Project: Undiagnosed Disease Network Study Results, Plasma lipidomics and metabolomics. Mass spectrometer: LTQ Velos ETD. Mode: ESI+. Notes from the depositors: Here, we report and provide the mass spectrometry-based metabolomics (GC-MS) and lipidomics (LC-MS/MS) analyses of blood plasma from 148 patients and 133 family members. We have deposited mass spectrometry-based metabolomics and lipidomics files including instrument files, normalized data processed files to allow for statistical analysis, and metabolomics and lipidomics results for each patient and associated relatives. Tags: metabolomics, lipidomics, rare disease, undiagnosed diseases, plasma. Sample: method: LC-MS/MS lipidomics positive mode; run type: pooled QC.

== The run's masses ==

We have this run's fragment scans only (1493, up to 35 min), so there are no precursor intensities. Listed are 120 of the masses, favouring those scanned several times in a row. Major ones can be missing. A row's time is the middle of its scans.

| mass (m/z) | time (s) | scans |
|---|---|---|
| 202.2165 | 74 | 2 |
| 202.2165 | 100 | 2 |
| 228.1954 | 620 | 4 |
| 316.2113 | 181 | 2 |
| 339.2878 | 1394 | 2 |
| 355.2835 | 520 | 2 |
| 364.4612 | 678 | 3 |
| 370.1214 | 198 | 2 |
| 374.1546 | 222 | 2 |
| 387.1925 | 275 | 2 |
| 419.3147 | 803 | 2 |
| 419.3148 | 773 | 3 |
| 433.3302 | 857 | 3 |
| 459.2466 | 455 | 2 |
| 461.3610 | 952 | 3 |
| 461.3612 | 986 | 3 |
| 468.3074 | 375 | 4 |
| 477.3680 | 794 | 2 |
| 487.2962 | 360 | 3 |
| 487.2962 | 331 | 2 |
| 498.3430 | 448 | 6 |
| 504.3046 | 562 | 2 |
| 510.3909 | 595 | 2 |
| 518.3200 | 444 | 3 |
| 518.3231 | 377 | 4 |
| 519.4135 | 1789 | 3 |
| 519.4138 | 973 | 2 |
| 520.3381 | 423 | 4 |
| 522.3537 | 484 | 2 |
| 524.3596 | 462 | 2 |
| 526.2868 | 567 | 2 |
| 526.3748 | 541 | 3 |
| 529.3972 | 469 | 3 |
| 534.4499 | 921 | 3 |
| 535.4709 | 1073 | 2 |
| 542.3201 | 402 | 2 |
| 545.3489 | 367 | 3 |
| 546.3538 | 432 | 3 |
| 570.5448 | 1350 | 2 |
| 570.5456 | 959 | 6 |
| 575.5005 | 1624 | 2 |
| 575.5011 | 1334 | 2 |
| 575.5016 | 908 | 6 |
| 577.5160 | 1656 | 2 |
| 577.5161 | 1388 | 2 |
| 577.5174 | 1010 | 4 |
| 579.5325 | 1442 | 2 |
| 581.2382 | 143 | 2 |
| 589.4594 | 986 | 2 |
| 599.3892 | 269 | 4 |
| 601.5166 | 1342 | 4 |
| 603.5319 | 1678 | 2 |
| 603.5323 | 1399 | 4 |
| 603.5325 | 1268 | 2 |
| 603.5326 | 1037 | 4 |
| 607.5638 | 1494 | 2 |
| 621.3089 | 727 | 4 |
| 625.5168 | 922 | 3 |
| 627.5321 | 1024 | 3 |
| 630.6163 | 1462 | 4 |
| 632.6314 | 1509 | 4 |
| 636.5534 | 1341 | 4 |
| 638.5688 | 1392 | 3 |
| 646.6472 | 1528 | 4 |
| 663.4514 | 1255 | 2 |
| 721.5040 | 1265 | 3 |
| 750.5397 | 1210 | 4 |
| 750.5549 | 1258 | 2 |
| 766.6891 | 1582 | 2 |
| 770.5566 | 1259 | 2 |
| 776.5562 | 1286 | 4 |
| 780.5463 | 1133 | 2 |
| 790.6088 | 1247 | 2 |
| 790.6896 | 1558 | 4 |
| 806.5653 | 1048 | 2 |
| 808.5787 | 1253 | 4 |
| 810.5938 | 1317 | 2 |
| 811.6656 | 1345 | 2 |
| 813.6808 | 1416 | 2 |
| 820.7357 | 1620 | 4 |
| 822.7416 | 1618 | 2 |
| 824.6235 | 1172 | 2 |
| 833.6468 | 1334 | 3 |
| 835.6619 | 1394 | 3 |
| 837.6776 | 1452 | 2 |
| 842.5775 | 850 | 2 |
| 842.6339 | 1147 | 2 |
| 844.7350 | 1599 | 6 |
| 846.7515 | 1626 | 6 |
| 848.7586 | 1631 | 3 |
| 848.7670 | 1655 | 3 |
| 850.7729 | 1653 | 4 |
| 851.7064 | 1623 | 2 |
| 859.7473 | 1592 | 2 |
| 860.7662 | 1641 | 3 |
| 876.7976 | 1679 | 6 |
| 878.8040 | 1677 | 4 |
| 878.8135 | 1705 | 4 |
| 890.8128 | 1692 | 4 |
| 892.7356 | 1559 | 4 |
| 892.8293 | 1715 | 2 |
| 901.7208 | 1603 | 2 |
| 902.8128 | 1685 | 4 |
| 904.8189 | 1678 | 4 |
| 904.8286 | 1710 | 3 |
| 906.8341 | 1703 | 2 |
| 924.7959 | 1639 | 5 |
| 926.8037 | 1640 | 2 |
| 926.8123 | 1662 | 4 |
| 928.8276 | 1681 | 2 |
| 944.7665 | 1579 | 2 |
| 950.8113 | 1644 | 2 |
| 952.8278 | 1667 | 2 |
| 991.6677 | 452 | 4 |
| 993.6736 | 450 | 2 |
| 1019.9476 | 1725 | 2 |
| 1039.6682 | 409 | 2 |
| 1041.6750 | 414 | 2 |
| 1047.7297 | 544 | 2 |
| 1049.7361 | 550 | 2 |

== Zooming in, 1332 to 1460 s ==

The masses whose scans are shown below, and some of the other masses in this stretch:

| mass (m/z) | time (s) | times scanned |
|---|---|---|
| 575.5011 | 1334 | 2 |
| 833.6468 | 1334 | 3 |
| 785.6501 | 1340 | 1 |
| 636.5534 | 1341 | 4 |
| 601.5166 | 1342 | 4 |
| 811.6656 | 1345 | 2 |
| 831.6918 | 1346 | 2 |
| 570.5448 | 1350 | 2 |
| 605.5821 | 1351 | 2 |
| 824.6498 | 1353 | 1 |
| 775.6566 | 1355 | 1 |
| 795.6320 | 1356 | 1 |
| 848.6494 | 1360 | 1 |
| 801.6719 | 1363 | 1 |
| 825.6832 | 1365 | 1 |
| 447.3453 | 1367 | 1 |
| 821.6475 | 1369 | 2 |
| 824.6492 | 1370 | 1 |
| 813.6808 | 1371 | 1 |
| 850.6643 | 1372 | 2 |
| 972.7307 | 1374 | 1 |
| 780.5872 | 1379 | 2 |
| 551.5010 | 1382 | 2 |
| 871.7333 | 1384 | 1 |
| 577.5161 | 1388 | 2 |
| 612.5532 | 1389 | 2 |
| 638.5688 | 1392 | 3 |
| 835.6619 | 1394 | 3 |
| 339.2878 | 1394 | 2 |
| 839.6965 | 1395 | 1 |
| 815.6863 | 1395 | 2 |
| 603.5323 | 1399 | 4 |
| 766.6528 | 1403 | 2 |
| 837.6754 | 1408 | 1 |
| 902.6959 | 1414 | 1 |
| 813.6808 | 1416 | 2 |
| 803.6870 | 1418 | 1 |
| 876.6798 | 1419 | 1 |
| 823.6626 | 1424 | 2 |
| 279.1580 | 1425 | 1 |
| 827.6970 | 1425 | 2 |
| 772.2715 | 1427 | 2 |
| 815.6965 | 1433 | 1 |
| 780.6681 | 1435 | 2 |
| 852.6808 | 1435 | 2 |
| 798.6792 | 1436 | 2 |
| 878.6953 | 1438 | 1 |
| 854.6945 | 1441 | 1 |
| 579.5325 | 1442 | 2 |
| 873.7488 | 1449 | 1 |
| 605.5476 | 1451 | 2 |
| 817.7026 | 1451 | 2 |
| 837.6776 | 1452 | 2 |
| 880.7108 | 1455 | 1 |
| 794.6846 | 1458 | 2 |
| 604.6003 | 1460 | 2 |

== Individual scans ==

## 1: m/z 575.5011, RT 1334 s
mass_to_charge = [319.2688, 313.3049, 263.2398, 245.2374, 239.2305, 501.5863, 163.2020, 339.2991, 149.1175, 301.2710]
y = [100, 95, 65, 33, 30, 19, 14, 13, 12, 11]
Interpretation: Best ion formula, uncertain: C37H67O4+. Some main peaks are unassigned, so the spectrum may be mixed.

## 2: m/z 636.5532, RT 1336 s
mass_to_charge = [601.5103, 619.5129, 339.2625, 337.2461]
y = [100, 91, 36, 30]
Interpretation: Best ion formula, uncertain: C39H74NO5+. This scan alone may not settle the call.

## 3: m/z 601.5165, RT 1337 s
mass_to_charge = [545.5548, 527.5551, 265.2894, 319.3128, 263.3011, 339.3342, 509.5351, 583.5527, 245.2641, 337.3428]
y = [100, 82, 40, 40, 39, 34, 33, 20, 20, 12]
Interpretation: Best ion formula, uncertain: C39H69O4+. This scan alone may not settle the call. Some main peaks are unassigned, so the spectrum may be mixed.

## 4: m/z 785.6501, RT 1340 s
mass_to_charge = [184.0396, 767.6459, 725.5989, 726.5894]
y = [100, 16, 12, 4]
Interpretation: Best ion formula, uncertain: C45H90N2O6P+. This scan alone may not settle the call. Confidence 0.74.

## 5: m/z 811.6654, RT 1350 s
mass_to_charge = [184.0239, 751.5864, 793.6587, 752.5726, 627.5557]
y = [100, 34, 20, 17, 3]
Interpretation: Best ion formula, uncertain: C47H92N2O6P+. This scan alone may not settle the call.

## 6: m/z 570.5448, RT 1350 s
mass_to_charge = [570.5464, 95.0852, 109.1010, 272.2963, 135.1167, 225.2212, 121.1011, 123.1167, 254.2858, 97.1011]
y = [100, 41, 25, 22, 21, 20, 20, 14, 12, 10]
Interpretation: Best ion formula, uncertain: C35H72NO4+. This scan alone may not settle the call. Confidence 0.75.

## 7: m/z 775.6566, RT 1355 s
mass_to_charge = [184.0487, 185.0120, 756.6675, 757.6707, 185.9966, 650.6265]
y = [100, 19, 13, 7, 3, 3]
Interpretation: A weak lead: PE-Cer 42:1;O2, C44H89N2O6P, [M+H]+. What was isolated is the M+2 isotope of that ion. Confidence 0.57.

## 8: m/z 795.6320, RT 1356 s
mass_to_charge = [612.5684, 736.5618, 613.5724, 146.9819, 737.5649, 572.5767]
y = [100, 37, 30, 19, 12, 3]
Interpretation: C44H89N2NaO6P+; most likely C44H89N2O6P as [M+Na]+. No structure assigned. Confidence 0.78. Likely class: Sphingolipids.

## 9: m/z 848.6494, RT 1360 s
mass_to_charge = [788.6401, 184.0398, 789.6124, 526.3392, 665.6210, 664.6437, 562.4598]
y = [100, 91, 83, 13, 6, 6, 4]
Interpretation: Best ion formula, uncertain: C50H91NO7P+. This scan alone may not settle the call. Confidence 0.84.

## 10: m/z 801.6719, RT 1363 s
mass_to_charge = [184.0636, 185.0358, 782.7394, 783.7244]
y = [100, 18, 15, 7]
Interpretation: A weak lead: SM 41:2;O2, C46H91N2O6P, [M+H]+. What was isolated is the M+2 isotope of that ion. Confidence 0.52.

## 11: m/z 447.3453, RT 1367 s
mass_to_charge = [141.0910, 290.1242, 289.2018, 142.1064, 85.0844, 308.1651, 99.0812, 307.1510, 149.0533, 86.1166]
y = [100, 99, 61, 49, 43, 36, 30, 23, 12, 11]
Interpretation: Composition C28H47O4+; not identified further. Some main peaks are unassigned, so the spectrum may be mixed.

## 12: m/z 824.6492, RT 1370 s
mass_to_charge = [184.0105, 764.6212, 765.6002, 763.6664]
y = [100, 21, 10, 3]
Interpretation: Best ion formula, uncertain: C48H91NO7P+. This scan alone may not settle the call. Some main peaks are unassigned, so the spectrum may be mixed.

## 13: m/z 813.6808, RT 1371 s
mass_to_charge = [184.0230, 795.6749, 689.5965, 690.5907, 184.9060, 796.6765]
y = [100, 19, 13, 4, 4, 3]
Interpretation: Composition C47H94N2O6P+; not identified further. This scan alone may not settle the call.

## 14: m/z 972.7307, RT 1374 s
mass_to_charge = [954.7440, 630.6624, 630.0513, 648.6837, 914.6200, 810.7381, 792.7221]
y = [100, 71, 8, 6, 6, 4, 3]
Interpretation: Composition C54H102NO13+; not identified further. This scan alone may not settle the call.

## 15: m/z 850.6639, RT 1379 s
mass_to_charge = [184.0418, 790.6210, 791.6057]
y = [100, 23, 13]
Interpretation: Best ion formula, uncertain: C50H93NO7P+. This scan alone may not settle the call.

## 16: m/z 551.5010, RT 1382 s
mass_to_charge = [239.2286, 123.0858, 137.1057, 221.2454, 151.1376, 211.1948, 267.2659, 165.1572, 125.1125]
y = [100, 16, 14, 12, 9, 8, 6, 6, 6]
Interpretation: Composition C35H67O4+; not identified further. This scan alone may not settle the call. Some main peaks are unassigned, so the spectrum may be mixed.

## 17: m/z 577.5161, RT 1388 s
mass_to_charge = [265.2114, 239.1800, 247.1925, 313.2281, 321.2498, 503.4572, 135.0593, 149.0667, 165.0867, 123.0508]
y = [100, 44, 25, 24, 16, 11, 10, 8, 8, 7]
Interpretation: Composition C37H69O4+; not identified further. This scan alone may not settle the call.

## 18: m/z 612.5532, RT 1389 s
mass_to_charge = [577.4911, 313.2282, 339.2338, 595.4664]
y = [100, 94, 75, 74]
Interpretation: Best ion formula, uncertain: C37H74NO5+. This scan alone may not settle the call. Some main peaks are unassigned, so the spectrum may be mixed.

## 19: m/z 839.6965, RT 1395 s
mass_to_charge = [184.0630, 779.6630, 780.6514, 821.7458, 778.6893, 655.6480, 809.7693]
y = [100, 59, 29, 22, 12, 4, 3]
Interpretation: Probably SM 44:3;O2, C49H95N2O6P, as [M+H]+. This scan alone may not settle the call. Confidence 0.72.

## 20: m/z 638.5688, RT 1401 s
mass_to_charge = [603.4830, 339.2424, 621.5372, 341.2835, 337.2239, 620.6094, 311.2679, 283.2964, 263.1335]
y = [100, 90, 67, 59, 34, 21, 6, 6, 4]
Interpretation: Best ion formula, uncertain: C39H76NO5+. This scan alone may not settle the call.

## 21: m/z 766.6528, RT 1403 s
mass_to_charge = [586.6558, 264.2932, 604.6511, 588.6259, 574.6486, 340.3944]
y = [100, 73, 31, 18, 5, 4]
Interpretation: Composition C46H88NO7+; not identified further. This scan alone may not settle the call. Some main peaks are unassigned, so the spectrum may be mixed.

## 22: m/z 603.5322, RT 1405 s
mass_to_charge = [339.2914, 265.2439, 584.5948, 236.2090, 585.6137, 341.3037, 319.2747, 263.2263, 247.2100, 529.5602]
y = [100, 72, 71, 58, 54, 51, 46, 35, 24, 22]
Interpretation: Best ion formula, uncertain: C39H71O4+. Some main peaks are unassigned, so the spectrum may be mixed.

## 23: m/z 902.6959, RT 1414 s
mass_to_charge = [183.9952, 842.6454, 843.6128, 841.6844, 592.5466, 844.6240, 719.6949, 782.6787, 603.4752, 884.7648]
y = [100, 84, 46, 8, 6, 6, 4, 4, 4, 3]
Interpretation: Probably PC O-46:7, C54H96NO7P, as [M+H]+. This scan alone may not settle the call. Confidence 0.75.

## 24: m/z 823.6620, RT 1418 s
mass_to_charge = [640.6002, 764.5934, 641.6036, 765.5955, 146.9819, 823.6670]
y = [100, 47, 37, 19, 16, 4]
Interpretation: C46H93N2NaO6P+; most likely C46H93N2O6P as [M+Na]+. No structure assigned. Confidence 0.90. Likely class: Sphingolipids.

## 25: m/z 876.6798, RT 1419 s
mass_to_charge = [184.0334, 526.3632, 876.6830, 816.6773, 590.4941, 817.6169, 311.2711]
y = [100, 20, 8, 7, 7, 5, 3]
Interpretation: Best ion formula, uncertain: C52H95NO7P+. This scan alone may not settle the call. Some main peaks are unassigned, so the spectrum may be mixed.

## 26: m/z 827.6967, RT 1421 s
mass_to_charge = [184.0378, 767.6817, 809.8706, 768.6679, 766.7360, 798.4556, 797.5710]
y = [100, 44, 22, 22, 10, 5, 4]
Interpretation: Best ion formula, uncertain: C48H96N2O6P+. This scan alone may not settle the call.

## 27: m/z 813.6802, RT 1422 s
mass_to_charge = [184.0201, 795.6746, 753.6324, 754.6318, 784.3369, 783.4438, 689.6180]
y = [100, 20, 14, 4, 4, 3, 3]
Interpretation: Best ion formula, uncertain: C47H94N2O6P+. This scan alone may not settle the call.

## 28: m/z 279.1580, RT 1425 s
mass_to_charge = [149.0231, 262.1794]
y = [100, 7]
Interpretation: C16H23O4+; most likely C16H22O4 as [M+H]+. No structure assigned. Confidence 0.79. Likely class: Benzene and substituted derivatives.
Chance of each structure for C16H22O4 [M+H]+: Dibutyl phthalate, CCCCOC(=O)c1ccccc1C(=O)OCCCC 27% | Diisobutyl phthalate, CC(C)COC(=O)c1ccccc1C(=O)OCC(C)C 6% | Octyl hydrogen phthalate, CCCCCCCCOC(=O)c1ccccc1C(=O)O 5% | not listed 62%

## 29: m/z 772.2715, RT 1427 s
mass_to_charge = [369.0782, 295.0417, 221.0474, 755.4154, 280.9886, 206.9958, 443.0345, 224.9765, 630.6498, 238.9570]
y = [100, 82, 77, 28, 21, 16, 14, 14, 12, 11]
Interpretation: Reads as siloxane background ion. This scan alone may not settle the call. Confidence 0.93.

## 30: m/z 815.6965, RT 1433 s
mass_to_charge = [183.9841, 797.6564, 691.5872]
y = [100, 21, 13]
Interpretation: Best ion formula, uncertain: C47H96N2O6P+. Some main peaks are unassigned, so the spectrum may be mixed.

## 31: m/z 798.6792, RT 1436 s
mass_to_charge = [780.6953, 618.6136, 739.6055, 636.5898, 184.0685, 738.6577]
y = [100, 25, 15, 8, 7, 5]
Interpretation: Best ion formula, uncertain: C47H92NO8+.

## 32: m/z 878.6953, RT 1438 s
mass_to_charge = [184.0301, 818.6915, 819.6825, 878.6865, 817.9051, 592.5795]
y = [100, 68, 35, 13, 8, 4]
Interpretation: Probably PC O-44:5, C52H96NO7P, as [M+H]+. This scan alone may not settle the call. Confidence 0.73.

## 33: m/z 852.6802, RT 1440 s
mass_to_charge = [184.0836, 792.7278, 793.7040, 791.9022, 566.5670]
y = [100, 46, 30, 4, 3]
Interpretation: Best ion formula, uncertain: C50H95NO7P+. This scan alone may not settle the call.

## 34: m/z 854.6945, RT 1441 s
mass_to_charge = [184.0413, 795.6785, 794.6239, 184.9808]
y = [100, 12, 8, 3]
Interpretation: Best ion formula, uncertain: C50H97NO7P+. This scan alone may not settle the call. Some main peaks are unassigned, so the spectrum may be mixed.

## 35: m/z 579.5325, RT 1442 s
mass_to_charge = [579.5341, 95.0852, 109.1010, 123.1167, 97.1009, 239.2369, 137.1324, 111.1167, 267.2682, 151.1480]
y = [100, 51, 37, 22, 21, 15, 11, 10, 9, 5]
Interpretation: Best ion formula, uncertain: C37H71O4+.

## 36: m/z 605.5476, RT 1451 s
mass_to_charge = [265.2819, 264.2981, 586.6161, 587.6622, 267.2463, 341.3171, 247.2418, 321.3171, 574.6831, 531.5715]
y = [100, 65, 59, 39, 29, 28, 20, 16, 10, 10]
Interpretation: Best ion formula, uncertain: C39H73O4+. Some main peaks are unassigned, so the spectrum may be mixed.

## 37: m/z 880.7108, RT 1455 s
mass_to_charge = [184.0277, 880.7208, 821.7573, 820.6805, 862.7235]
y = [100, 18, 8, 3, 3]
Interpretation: Best ion formula, uncertain: C52H99NO7P+. This scan alone may not settle the call. Confidence 0.73.

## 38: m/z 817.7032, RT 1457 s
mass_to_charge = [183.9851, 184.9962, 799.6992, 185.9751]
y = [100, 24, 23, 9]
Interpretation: Best ion formula, uncertain: C47H96N2O6P+. What was isolated is the M+2 isotope of that ion.

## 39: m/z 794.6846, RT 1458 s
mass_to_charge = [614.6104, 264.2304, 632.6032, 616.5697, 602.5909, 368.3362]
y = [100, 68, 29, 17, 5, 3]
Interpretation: Composition C48H92NO7+; not identified further. This scan alone may not settle the call.

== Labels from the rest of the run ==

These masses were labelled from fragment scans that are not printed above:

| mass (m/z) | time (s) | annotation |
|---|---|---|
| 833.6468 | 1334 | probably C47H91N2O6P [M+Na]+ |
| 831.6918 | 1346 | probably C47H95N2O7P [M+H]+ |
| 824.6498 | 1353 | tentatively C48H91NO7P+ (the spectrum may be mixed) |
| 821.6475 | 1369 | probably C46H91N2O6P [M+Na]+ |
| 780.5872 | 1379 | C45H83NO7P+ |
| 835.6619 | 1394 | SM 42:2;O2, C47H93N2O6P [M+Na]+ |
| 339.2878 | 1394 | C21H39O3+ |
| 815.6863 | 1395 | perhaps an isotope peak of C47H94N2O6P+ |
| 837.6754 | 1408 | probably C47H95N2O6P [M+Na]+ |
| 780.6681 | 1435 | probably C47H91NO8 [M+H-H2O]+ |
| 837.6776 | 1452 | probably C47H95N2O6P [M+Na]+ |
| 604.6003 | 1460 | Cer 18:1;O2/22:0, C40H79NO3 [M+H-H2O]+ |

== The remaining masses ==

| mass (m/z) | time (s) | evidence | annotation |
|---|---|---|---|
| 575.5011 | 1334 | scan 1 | tentatively C37H67O4+ (the spectrum may be mixed) |
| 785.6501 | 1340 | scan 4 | tentatively C45H90N2O6P+ |
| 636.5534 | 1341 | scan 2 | tentatively C39H74NO5+ |
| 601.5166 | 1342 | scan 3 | tentatively C39H69O4+ (the spectrum may be mixed) |
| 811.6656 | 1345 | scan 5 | tentatively C47H92N2O6P+ |
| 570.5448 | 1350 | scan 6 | tentatively C35H72NO4+ |
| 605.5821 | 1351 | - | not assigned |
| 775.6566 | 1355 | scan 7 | perhaps an isotope peak of C44H90N2O6P+ |
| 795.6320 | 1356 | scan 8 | probably C44H89N2O6P [M+Na]+ |
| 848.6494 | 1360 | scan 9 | tentatively C50H91NO7P+ |
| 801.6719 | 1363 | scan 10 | perhaps an isotope peak of C46H92N2O6P+ |
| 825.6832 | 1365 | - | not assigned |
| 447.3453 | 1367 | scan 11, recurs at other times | probably C28H47O4+ (the spectrum may be mixed) (perhaps background, or a peak's tail) |
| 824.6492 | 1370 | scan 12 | tentatively C48H91NO7P+ (the spectrum may be mixed) |
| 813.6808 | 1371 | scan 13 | probably C47H94N2O6P+ |
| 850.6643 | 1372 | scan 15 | tentatively C50H93NO7P+ |
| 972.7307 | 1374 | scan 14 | probably C54H102NO13+ |
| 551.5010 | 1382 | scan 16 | probably C35H67O4+ (the spectrum may be mixed) |
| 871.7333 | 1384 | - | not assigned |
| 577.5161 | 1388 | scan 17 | probably C37H69O4+ |
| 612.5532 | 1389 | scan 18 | tentatively C37H74NO5+ (the spectrum may be mixed) |
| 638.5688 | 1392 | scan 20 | tentatively C39H76NO5+ |
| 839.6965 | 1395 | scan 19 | likely SM 44:3;O2, C49H95N2O6P [M+H]+ |
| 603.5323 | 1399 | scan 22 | tentatively C39H71O4+ (the spectrum may be mixed) |
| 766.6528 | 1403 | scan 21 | probably C46H88NO7+ (the spectrum may be mixed) |
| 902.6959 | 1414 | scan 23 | likely PC O-46:7, C54H96NO7P [M+H]+ |
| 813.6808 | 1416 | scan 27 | tentatively C47H94N2O6P+ |
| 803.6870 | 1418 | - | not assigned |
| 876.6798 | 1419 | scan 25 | tentatively C52H95NO7P+ (the spectrum may be mixed) |
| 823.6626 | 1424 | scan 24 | probably C46H93N2O6P [M+Na]+ |
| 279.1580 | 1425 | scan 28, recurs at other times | probably C16H22O4 [M+H]+ (perhaps background, or a peak's tail) |
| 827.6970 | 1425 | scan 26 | tentatively C48H96N2O6P+ |
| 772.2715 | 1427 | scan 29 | probably a siloxane background ion |
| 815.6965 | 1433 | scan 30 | tentatively C47H96N2O6P+ (the spectrum may be mixed) |
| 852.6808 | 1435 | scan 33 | tentatively C50H95NO7P+ |
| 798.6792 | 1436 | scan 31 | tentatively C47H92NO8+ |
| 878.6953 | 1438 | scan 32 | likely PC O-44:5, C52H96NO7P [M+H]+ |
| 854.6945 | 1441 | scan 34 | tentatively C50H97NO7P+ (the spectrum may be mixed) |
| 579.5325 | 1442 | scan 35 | tentatively C37H71O4+ |
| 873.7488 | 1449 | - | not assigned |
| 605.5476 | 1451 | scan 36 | tentatively C39H73O4+ (the spectrum may be mixed) |
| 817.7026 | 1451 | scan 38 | perhaps an isotope peak of C47H96N2O6P+ |
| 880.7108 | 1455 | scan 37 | tentatively C52H99NO7P+ |
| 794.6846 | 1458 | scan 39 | probably C48H92NO7+ |